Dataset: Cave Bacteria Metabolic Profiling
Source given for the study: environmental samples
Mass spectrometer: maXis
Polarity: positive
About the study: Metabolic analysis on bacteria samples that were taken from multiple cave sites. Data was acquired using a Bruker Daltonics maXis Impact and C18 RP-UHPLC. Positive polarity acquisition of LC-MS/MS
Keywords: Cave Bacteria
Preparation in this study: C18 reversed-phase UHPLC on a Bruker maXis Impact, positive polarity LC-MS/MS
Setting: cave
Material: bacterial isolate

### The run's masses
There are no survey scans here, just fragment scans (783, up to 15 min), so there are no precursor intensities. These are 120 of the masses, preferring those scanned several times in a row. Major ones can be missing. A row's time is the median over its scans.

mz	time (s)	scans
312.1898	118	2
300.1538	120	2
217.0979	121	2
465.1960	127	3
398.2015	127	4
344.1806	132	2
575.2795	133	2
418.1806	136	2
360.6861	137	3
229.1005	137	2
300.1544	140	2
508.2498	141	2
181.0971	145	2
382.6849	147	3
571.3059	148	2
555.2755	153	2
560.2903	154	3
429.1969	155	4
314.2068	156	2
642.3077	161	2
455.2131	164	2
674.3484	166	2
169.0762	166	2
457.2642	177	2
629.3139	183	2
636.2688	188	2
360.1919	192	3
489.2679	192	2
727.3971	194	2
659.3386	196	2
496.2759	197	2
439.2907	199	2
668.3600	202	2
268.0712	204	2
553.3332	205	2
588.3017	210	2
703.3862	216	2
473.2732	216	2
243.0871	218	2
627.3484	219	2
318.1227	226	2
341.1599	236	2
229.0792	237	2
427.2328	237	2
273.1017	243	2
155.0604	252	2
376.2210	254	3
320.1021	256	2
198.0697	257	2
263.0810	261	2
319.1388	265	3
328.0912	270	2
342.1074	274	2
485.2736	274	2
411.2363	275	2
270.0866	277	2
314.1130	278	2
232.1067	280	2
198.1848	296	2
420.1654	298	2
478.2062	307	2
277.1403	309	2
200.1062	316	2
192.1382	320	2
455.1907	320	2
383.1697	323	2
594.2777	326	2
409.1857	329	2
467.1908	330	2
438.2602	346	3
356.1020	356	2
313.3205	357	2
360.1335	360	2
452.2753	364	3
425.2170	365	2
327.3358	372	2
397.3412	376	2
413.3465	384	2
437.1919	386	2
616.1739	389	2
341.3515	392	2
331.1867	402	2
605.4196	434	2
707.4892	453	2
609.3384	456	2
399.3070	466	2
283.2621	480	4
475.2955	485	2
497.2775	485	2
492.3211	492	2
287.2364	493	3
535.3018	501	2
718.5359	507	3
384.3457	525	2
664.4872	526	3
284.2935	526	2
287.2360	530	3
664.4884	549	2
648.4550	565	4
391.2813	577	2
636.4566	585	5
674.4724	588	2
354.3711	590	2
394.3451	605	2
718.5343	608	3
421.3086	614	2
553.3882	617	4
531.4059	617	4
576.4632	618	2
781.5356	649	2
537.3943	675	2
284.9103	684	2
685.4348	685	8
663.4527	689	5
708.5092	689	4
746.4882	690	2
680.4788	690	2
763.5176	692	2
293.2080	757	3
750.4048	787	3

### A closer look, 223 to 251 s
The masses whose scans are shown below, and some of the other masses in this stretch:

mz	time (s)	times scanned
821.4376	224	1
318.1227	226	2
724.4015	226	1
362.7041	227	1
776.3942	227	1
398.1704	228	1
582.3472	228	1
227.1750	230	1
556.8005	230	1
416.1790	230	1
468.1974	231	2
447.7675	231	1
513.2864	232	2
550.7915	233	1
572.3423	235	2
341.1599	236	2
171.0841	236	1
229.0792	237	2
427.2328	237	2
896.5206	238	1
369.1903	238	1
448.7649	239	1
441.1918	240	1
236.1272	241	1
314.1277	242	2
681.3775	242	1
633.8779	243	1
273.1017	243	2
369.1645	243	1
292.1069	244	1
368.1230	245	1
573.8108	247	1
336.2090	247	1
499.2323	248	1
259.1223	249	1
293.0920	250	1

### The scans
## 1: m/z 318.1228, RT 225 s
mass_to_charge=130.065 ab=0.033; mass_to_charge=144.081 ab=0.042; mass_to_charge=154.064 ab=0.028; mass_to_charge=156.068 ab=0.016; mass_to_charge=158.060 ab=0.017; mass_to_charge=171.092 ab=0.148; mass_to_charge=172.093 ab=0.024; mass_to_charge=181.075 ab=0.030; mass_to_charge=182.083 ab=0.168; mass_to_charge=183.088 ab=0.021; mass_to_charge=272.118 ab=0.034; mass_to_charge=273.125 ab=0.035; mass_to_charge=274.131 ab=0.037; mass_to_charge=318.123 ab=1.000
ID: Composition C19H16N3O2+; not identified further. Estimated probability 0.95.
Peak assignments:
  318.123 C19H16N3O2+ (precursor)
  274.131 C18H16N3+
  272.118 C18H14N3+
  181.075 C12H9N2+
  171.092 C11H11N2+
  158.060 C10H8NO+
  154.064 C11H8N+
  144.081 C10H10N+
  130.065 C9H8N+

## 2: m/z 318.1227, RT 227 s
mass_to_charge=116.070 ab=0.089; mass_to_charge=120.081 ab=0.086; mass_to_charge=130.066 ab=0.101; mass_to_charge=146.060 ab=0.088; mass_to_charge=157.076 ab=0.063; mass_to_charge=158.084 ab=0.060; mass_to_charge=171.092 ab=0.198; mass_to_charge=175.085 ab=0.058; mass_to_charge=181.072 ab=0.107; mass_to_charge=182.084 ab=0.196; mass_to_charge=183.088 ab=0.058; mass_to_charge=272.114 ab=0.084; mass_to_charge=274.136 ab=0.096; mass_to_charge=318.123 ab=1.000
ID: Ion formula probably C19H16N3O2+. This scan alone may not settle the call. Estimated probability 0.73.
Peak assignments:
  318.123 C19H16N3O2+ (precursor)
  274.136 C18H16N3+
  171.092 C11H11N2+
  157.076 C10H9N2+
  146.060 C9H8NO+
  130.066 C9H8N+
  120.081 C8H10N+

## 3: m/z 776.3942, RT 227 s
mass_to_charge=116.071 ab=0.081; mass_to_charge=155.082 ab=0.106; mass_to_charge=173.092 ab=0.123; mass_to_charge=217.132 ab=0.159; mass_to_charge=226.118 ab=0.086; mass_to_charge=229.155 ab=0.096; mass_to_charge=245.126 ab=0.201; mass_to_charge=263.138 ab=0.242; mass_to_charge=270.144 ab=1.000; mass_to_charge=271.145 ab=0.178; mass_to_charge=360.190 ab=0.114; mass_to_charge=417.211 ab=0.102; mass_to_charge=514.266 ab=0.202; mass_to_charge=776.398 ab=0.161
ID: C40H54N7O9+; most likely C40H53N7O9 as [M+H]+. No structure assigned. Estimated probability 0.94.
Peak assignments:
  776.398 C40H54N7O9+ (precursor)
  229.155 C11H21N2O3+
  226.118 C10H16N3O3+
  173.092 C7H13N2O3+
  155.082 C7H11N2O2+
  116.071 C5H10NO2+
Chance of each structure for C40H53N7O9 [M+H]+:
  CC(C)C(N)C(=O)NC(Cc1ccc(O)cc1)C(=O)N1CCCC1C(=O)NC(Cc1ccccc1)C(=O)N1CCCC1C(=O)NCC(=O)N1CCCC1C(=O)O 10%
  CC(C)C(NC(=O)C(N)Cc1ccc(O)cc1)C(=O)N1CCCC1C(=O)NC(Cc1ccccc1)C(=O)N1CCCC1C(=O)NCC(=O)N1CCCC1C(=O)O (in silico) 3%
  not listed 87%

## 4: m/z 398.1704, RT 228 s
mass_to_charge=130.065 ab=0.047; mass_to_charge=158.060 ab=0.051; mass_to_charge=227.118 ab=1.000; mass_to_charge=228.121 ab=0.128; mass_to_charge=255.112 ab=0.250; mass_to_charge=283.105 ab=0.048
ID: C21H24N3O5+; most likely C21H23N3O5 as [M+H]+. No structure assigned. Estimated probability 0.83.
Peak assignments:
  283.105 C16H15N2O3+
  255.112 C15H15N2O2+
  227.118 C14H15N2O+
  158.060 C10H8NO+
  130.065 C9H8N+
Chance of each structure for C21H23N3O5 [M+H]+:
  O=C(Cc1c[nH]c2ccccc12)C(=O)N1CCCC1C(=O)N1CCCC1C(=O)O (in silico) 21%
  not listed 79%

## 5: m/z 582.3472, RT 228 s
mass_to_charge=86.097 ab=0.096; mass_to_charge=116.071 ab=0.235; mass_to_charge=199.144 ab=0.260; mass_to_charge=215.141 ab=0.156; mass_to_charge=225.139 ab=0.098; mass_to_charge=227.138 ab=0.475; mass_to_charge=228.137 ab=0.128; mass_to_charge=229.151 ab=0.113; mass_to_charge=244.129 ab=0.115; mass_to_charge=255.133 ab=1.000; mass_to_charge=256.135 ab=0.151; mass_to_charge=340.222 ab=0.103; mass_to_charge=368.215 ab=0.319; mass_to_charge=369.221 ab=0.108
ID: C28H48N5O8+; most likely C28H47N5O8 as [M+H]+. No structure assigned. Estimated probability 0.91. Likely class: Carboxylic acids and derivatives.
Peak assignments:
  244.129 C10H18N3O4+
  227.138 C11H19N2O3+
  225.139 C15H17N2+
  199.144 C10H19N2O2+
  116.071 C5H10NO2+
  86.097 C5H12N+

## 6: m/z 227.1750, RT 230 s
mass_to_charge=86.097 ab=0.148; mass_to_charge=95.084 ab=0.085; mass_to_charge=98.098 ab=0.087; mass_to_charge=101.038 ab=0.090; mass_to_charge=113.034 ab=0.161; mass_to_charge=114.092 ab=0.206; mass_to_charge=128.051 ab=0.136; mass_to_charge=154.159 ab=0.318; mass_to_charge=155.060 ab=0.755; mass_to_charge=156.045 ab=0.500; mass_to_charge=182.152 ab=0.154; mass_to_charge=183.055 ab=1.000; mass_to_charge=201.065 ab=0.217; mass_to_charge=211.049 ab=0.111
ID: C12H23N2O2+; most likely C12H22N2O2 as [M+H]+. No structure assigned. Some main peaks are unassigned, so the spectrum may be mixed.

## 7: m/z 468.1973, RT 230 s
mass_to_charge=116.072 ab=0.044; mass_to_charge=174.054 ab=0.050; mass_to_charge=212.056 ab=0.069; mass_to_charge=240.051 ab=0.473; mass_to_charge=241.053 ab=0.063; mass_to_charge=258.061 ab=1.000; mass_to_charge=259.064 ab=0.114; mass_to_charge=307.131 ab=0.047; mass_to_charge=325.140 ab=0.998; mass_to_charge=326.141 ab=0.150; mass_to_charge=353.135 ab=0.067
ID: Candidate ion formulas, none certain: C21H30N3O9+, score 0.09.

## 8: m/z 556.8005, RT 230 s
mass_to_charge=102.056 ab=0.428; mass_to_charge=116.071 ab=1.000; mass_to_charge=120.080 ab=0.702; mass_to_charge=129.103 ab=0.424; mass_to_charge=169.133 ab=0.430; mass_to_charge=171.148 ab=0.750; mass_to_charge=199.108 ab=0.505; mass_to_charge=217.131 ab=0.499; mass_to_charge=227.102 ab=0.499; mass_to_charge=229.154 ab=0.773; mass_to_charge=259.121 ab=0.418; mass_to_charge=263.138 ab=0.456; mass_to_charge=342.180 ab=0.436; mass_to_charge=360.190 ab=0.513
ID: Fragments with one fitting formula: 116.071 C5H10NO2+, 102.056 C4H8NO2+.

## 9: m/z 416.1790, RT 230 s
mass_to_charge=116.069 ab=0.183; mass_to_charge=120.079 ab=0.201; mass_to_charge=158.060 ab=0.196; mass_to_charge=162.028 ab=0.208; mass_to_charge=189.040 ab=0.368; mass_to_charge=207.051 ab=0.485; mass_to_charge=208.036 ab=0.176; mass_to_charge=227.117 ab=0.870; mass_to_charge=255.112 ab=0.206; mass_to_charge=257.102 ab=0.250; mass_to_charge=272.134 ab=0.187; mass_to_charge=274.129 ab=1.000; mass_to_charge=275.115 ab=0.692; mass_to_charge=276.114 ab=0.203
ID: Fragments with one fitting formula: 116.069 C5H10NO2+.

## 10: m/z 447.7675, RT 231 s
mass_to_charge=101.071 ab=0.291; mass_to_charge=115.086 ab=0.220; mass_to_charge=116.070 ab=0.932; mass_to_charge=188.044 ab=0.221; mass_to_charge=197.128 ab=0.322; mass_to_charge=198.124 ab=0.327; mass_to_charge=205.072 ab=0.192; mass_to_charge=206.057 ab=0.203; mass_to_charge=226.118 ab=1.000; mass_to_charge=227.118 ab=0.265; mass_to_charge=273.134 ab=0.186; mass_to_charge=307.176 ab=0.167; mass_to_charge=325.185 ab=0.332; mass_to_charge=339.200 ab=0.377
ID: Fragments with one fitting formula: 116.070 C5H10NO2+, 115.086 C5H11N2O+, 101.071 C4H9N2O+.

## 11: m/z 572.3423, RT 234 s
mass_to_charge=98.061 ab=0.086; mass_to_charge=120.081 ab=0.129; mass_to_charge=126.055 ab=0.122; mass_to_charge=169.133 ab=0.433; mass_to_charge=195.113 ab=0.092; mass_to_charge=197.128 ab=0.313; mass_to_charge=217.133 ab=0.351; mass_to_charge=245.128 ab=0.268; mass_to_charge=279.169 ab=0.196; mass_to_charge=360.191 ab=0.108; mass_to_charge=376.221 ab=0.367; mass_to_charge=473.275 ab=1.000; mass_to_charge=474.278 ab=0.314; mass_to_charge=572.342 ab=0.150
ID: [M+H]+ of C30H45N5O6; a weak lead is CC(C)CC(NC(=O)C(Cc1ccccc1)NC(=O)C1CCCN1C(=O)C1CCCN1C(=O)C(N)C(C)C)C(=O)O or something close to it. Estimated probability 0.55. Likely class: Polypeptides.
Peak assignments:
  572.342 C30H46N5O6+ (precursor)
  473.275 C25H37N4O5+
  217.133 C13H17N2O+
  197.128 C10H17N2O2+
  195.113 C10H15N2O2+
  169.133 C9H17N2O+
  126.055 C6H8NO2+
  120.081 C8H10N+
  98.061 C5H8NO+

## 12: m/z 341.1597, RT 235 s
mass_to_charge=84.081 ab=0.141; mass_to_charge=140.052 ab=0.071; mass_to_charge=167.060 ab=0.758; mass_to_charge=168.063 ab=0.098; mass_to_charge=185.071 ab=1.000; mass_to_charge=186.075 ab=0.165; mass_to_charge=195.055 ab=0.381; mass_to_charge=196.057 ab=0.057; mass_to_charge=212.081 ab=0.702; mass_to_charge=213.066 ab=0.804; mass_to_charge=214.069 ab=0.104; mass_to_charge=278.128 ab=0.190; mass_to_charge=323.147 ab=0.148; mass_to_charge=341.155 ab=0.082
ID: Candidate ion formulas, none certain: C11H26N4O6P+, score 0.12. Mass differences fit H2O to 323.147. Fragments with one fitting formula: 84.081 C5H10N+.

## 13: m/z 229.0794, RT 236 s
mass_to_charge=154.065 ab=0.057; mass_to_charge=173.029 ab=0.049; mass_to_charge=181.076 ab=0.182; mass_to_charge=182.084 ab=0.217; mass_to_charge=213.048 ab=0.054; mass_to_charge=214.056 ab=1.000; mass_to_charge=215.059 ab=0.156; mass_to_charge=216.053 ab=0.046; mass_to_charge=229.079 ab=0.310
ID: C13H13N2S+; most likely C13H12N2S as [M+H]+. No structure assigned. Estimated probability 0.99.
Peak assignments:
  229.079 C13H13N2S+ (precursor)
  213.048 C12H9N2S+
  181.076 C12H9N2+
  154.065 C11H8N+
Chance of each structure for C13H12N2S [M+H]+:
  1-methyl-4-methylthio-beta-carboline, CSc1cnc(C)c2[nH]c3ccccc3c12 41%
  CSc1ccc2c(c1)[nH]c1c(C)nccc12 (in silico) 3%
  CSc1cc2c([nH]c3ccccc32)c(C)n1 (in silico) 3%
  not listed 53%

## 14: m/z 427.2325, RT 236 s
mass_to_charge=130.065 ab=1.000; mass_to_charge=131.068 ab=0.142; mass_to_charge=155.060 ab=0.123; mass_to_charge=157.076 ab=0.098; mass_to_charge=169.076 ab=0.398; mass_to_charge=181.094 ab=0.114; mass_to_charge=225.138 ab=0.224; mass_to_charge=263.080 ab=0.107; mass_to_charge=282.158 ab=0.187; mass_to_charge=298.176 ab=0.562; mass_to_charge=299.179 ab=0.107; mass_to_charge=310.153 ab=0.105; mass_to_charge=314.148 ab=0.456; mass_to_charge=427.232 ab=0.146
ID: Candidate ion formulas, none certain: C23H31N4O4+, score 0.11.

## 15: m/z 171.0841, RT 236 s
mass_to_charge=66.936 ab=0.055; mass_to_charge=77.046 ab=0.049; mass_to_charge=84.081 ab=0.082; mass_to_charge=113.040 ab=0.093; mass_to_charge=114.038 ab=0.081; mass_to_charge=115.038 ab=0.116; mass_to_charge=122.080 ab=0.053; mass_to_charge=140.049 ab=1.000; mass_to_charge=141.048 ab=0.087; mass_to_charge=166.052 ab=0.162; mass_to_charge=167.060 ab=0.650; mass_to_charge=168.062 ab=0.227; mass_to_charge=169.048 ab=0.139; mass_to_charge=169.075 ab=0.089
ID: Fragments with one fitting formula: 122.080 C4H12NO3+.

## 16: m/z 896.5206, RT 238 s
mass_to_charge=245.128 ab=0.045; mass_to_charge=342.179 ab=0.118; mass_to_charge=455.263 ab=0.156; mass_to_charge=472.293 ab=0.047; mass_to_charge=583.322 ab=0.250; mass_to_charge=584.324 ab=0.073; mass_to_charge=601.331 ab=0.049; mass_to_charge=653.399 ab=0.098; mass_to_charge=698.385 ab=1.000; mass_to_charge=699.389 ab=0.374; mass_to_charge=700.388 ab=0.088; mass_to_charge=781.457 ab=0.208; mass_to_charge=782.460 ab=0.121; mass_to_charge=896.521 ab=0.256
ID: Ion formula probably C45H70N9O10+. Estimated probability 0.56.

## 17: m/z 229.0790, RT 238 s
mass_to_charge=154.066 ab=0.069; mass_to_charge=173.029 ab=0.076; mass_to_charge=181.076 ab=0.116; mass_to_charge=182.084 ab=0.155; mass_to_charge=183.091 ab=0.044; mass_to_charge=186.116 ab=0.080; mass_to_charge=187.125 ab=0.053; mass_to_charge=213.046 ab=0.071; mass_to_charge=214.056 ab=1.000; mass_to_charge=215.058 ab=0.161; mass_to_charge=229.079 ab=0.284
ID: C13H13N2S+; most likely C13H12N2S as [M+H]+. No structure assigned. Estimated probability 0.94.
Peak assignments:
  229.079 C13H13N2S+ (precursor)
  213.046 C12H9N2S+
  183.091 C12H11N2+
  181.076 C12H9N2+
  154.066 C11H8N+
Chance of each structure for C13H12N2S [M+H]+:
  1-methyl-4-methylthio-beta-carboline, CSc1cnc(C)c2[nH]c3ccccc3c12 41%
  CSc1ccc2c(c1)[nH]c1c(C)nccc12 (in silico) 3%
  CSc1cc2c([nH]c3ccccc32)c(C)n1 (in silico) 3%
  not listed 53%

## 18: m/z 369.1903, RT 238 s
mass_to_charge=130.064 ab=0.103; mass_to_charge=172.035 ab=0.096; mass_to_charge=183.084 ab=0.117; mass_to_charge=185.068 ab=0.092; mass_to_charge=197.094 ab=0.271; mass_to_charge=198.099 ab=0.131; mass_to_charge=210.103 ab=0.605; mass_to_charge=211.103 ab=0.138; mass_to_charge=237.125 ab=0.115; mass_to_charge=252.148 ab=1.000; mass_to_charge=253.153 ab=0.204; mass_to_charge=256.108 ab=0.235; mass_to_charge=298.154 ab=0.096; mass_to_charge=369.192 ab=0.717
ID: C20H25N4O3+; most likely C20H24N4O3 as [M+H]+. No structure assigned. Estimated probability 0.81.
Peak assignments:
  369.192 C20H25N4O3+ (precursor)
  298.154 C17H20N3O2+
  256.108 C14H14N3O2+
  252.148 C16H18N3+
  210.103 C13H12N3+
  185.068 C6H9N4O3+
  130.064 C9H8N+

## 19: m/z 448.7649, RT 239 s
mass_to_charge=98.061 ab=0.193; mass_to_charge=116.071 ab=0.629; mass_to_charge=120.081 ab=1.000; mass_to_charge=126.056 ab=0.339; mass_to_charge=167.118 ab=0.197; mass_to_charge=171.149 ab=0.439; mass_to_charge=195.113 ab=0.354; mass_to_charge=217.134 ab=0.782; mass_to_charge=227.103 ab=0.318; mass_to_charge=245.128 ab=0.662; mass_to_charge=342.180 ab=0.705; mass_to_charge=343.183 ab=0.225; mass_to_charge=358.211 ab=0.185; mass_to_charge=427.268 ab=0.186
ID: Fragments with one fitting formula: 116.071 C5H10NO2+.

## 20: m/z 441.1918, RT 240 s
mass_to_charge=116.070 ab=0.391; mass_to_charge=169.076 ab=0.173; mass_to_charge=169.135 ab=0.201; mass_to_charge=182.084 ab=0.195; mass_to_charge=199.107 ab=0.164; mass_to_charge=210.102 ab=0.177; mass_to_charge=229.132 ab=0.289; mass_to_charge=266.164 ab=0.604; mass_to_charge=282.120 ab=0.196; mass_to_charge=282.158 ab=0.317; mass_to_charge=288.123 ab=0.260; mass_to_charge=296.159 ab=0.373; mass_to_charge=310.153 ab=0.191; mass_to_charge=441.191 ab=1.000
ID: Fragments with one fitting formula: 116.070 C5H10NO2+.

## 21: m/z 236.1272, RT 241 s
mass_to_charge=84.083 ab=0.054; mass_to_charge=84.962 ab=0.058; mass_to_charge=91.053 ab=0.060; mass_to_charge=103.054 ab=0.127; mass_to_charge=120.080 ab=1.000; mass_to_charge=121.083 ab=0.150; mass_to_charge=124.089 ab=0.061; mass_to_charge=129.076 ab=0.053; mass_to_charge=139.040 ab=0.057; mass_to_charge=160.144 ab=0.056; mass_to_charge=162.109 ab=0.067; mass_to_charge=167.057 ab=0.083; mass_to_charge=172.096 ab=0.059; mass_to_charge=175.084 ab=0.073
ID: C13H18NO3+; most likely C13H17NO3 as [M+H]+. No structure assigned. Estimated probability 0.91.
Peak assignments:
  172.096 C8H14NO3+
  139.040 C7H7O3+
  120.080 C8H10N+
  103.054 C8H7+
  91.053 C7H7+
Chance of each structure for C13H17NO3 [M+H]+:
  Phe-C4:0, CCCC(=O)NC(Cc1ccccc1)C(=O)O 21%
  2-(2-methylpropanoylamino)-3-phenylpropanoic acid, CC(C)C(=O)NC(Cc1ccccc1)C(=O)O 11%
  not listed 68%

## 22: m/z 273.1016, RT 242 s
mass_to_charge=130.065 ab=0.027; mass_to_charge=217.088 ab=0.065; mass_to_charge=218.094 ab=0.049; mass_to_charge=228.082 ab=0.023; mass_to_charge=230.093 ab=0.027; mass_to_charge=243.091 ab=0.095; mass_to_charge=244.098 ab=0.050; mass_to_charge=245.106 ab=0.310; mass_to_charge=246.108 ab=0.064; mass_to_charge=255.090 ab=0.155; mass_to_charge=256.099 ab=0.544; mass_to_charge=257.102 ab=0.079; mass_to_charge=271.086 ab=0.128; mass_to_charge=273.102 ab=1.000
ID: C18H13N2O+; most likely C18H12N2O as [M+H]+. No structure assigned. Estimated probability 0.92.
Peak assignments:
  273.102 C18H13N2O+ (precursor)
  255.090 C18H11N2+
  245.106 C17H13N2+
  243.091 C17H11N2+
  228.082 C17H10N+
  218.094 C16H12N+
  130.065 C9H8N+
Chance of each structure for C18H12N2O [M+H]+:
  5,7-dihydroindolo[2,3-b]carbazol-6-ol, Oc1c2[nH]c3ccccc3c2cc2c1[nH]c1ccccc12 34%
  3-(quinolin-4-ylmethylidene)-1H-indol-2-one, O=C1Nc2ccccc2C1=Cc1ccnc2ccccc12 8%
  not listed 58%

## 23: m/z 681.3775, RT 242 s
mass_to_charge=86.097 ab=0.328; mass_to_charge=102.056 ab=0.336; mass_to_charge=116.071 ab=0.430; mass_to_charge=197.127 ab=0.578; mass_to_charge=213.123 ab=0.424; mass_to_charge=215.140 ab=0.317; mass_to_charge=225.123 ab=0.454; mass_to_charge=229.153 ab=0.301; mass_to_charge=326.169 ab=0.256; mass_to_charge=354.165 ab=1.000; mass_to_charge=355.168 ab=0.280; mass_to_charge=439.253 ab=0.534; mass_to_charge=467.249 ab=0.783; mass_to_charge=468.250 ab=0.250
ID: Ion formula probably C32H53N6O10+. Estimated probability 0.73.
Peak assignments:
  229.153 C11H21N2O3+
  225.123 C11H17N2O3+
  215.140 C10H19N2O3+
  213.123 C10H17N2O3+
  116.071 C5H10NO2+
  102.056 C4H8NO2+
  86.097 C5H12N+

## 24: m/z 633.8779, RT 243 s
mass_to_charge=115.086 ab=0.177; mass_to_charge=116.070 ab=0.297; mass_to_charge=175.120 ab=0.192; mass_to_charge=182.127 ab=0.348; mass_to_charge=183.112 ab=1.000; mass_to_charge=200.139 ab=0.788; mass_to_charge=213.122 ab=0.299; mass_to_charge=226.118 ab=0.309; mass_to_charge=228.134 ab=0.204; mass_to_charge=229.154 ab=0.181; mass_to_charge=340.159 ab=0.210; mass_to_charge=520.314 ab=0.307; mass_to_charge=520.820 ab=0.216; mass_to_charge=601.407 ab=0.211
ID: Fragments with one fitting formula: 116.070 C5H10NO2+, 115.086 C5H11N2O+.

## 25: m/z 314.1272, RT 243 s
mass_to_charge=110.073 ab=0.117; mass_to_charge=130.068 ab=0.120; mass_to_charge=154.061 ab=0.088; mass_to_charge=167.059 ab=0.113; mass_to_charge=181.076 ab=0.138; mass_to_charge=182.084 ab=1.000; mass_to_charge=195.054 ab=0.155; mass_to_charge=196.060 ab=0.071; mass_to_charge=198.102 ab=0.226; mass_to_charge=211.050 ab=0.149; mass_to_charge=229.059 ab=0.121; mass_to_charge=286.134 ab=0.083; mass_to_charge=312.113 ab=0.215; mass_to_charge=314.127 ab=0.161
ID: [M+H]+ of C20H15N3O; best candidate, uncertain: 3-(9H-pyrido[3,4-b]indol-1-ylmethyl)-1,3-dihydroindol-2-one, O=C1Nc2ccccc2C1Cc1nccc2c1[nH]c1ccccc12. This scan alone may not settle the call. Estimated probability 0.60.
Peak assignments:
  314.127 C20H16N3O+ (precursor)
  286.134 C19H16N3+
  198.102 C12H12N3+
  195.054 C12H7N2O+
  181.076 C12H9N2+
  167.059 C11H7N2+
Chance of each structure for C20H15N3O [M+H]+:
  3-(9H-pyrido[3,4-b]indol-1-ylmethyl)-1,3-dihydroindol-2-one, O=C1Nc2ccccc2C1Cc1nccc2c1[nH]c1ccccc12 60%
  not listed 40%

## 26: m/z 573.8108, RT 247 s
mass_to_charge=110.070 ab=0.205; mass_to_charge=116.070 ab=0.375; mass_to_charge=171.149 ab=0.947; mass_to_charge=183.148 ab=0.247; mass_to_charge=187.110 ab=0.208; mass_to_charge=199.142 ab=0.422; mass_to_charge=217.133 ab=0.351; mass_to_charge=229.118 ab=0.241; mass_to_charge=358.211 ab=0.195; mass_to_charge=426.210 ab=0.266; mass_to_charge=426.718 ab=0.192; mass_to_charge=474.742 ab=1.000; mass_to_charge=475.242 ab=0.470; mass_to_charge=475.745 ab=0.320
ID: Fragments with one fitting formula: 116.070 C5H10NO2+.

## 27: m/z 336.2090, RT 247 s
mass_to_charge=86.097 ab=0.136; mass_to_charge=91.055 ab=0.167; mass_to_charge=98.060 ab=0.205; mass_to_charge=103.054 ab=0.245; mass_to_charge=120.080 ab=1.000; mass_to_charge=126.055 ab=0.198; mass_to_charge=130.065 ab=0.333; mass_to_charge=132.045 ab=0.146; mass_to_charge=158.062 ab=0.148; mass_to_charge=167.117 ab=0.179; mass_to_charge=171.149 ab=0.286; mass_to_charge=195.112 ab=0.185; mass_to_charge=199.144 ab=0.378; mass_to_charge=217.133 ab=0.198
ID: Fragments with one fitting formula: 86.097 C5H12N+.

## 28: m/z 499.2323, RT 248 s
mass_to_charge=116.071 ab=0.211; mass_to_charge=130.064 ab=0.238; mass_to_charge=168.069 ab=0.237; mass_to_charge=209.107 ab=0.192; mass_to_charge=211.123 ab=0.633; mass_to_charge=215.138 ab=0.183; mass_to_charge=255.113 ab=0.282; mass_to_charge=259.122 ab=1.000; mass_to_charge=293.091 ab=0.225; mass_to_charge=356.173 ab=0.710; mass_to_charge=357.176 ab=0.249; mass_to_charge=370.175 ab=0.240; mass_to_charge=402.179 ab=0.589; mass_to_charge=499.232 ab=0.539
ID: Fragments with one fitting formula: 116.071 C5H10NO2+.

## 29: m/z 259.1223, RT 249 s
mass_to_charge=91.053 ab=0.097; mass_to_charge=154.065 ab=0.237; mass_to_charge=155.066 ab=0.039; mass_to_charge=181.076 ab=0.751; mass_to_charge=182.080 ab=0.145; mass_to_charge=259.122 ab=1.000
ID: C18H15N2+; most likely C18H14N2 as [M+H]+. No structure assigned. Estimated probability 0.96.
Peak assignments:
  259.122 C18H15N2+ (precursor)
  181.076 C12H9N2+
  154.065 C11H8N+
  91.053 C7H7+
Chance of each structure for C18H14N2 [M+H]+:
  1-benzyl-9H-pyrido[3,4-b]indole, c1ccc(Cc2nccc3c2[nH]c2ccccc23)cc1 16%
  Marinoquinoline C, c1ccc(Cc2nc3ccccc3c3cc[nH]c23)cc1 7%
  not listed 77%

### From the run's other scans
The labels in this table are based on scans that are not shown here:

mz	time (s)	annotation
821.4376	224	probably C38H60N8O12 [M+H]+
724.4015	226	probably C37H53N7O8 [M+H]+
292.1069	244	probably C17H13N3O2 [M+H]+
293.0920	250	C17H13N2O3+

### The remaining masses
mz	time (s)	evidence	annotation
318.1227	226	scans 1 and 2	C19H16N3O2+
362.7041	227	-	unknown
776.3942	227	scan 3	probably C40H53N7O9 [M+H]+
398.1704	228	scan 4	probably C21H23N3O5 [M+H]+
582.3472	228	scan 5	probably C28H47N5O8 [M+H]+
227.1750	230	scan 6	probably C12H22N2O2 [M+H]+ (the spectrum may be mixed)
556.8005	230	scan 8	unknown
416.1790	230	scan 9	unknown
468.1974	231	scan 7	unknown
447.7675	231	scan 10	unknown
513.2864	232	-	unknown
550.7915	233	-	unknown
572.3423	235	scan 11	tentatively CC(C)CC(NC(=O)C(Cc1ccccc1)NC(=O)C1CCCN1C(=O)C1CCCN1C(=O)C(N)C(C)C)C(=O)O or an isomer, C30H45N5O6 [M+H]+
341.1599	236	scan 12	unknown
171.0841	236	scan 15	unknown
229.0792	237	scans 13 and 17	probably C13H12N2S [M+H]+
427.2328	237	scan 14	unknown
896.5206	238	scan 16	tentatively C45H70N9O10+
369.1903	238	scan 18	probably C20H24N4O3 [M+H]+
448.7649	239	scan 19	unknown
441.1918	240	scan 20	unknown
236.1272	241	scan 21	probably C13H17NO3 [M+H]+
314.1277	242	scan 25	tentatively 3-(9H-pyrido[3,4-b]indol-1-ylmethyl)-1,3-dihydroindol-2-one, C20H15N3O [M+H]+
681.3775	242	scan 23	tentatively C32H53N6O10+
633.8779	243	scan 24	unknown
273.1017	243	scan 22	probably C18H12N2O [M+H]+
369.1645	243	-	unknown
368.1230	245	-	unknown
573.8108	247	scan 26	unknown
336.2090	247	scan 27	unknown
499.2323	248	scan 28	unknown
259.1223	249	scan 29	probably C18H14N2 [M+H]+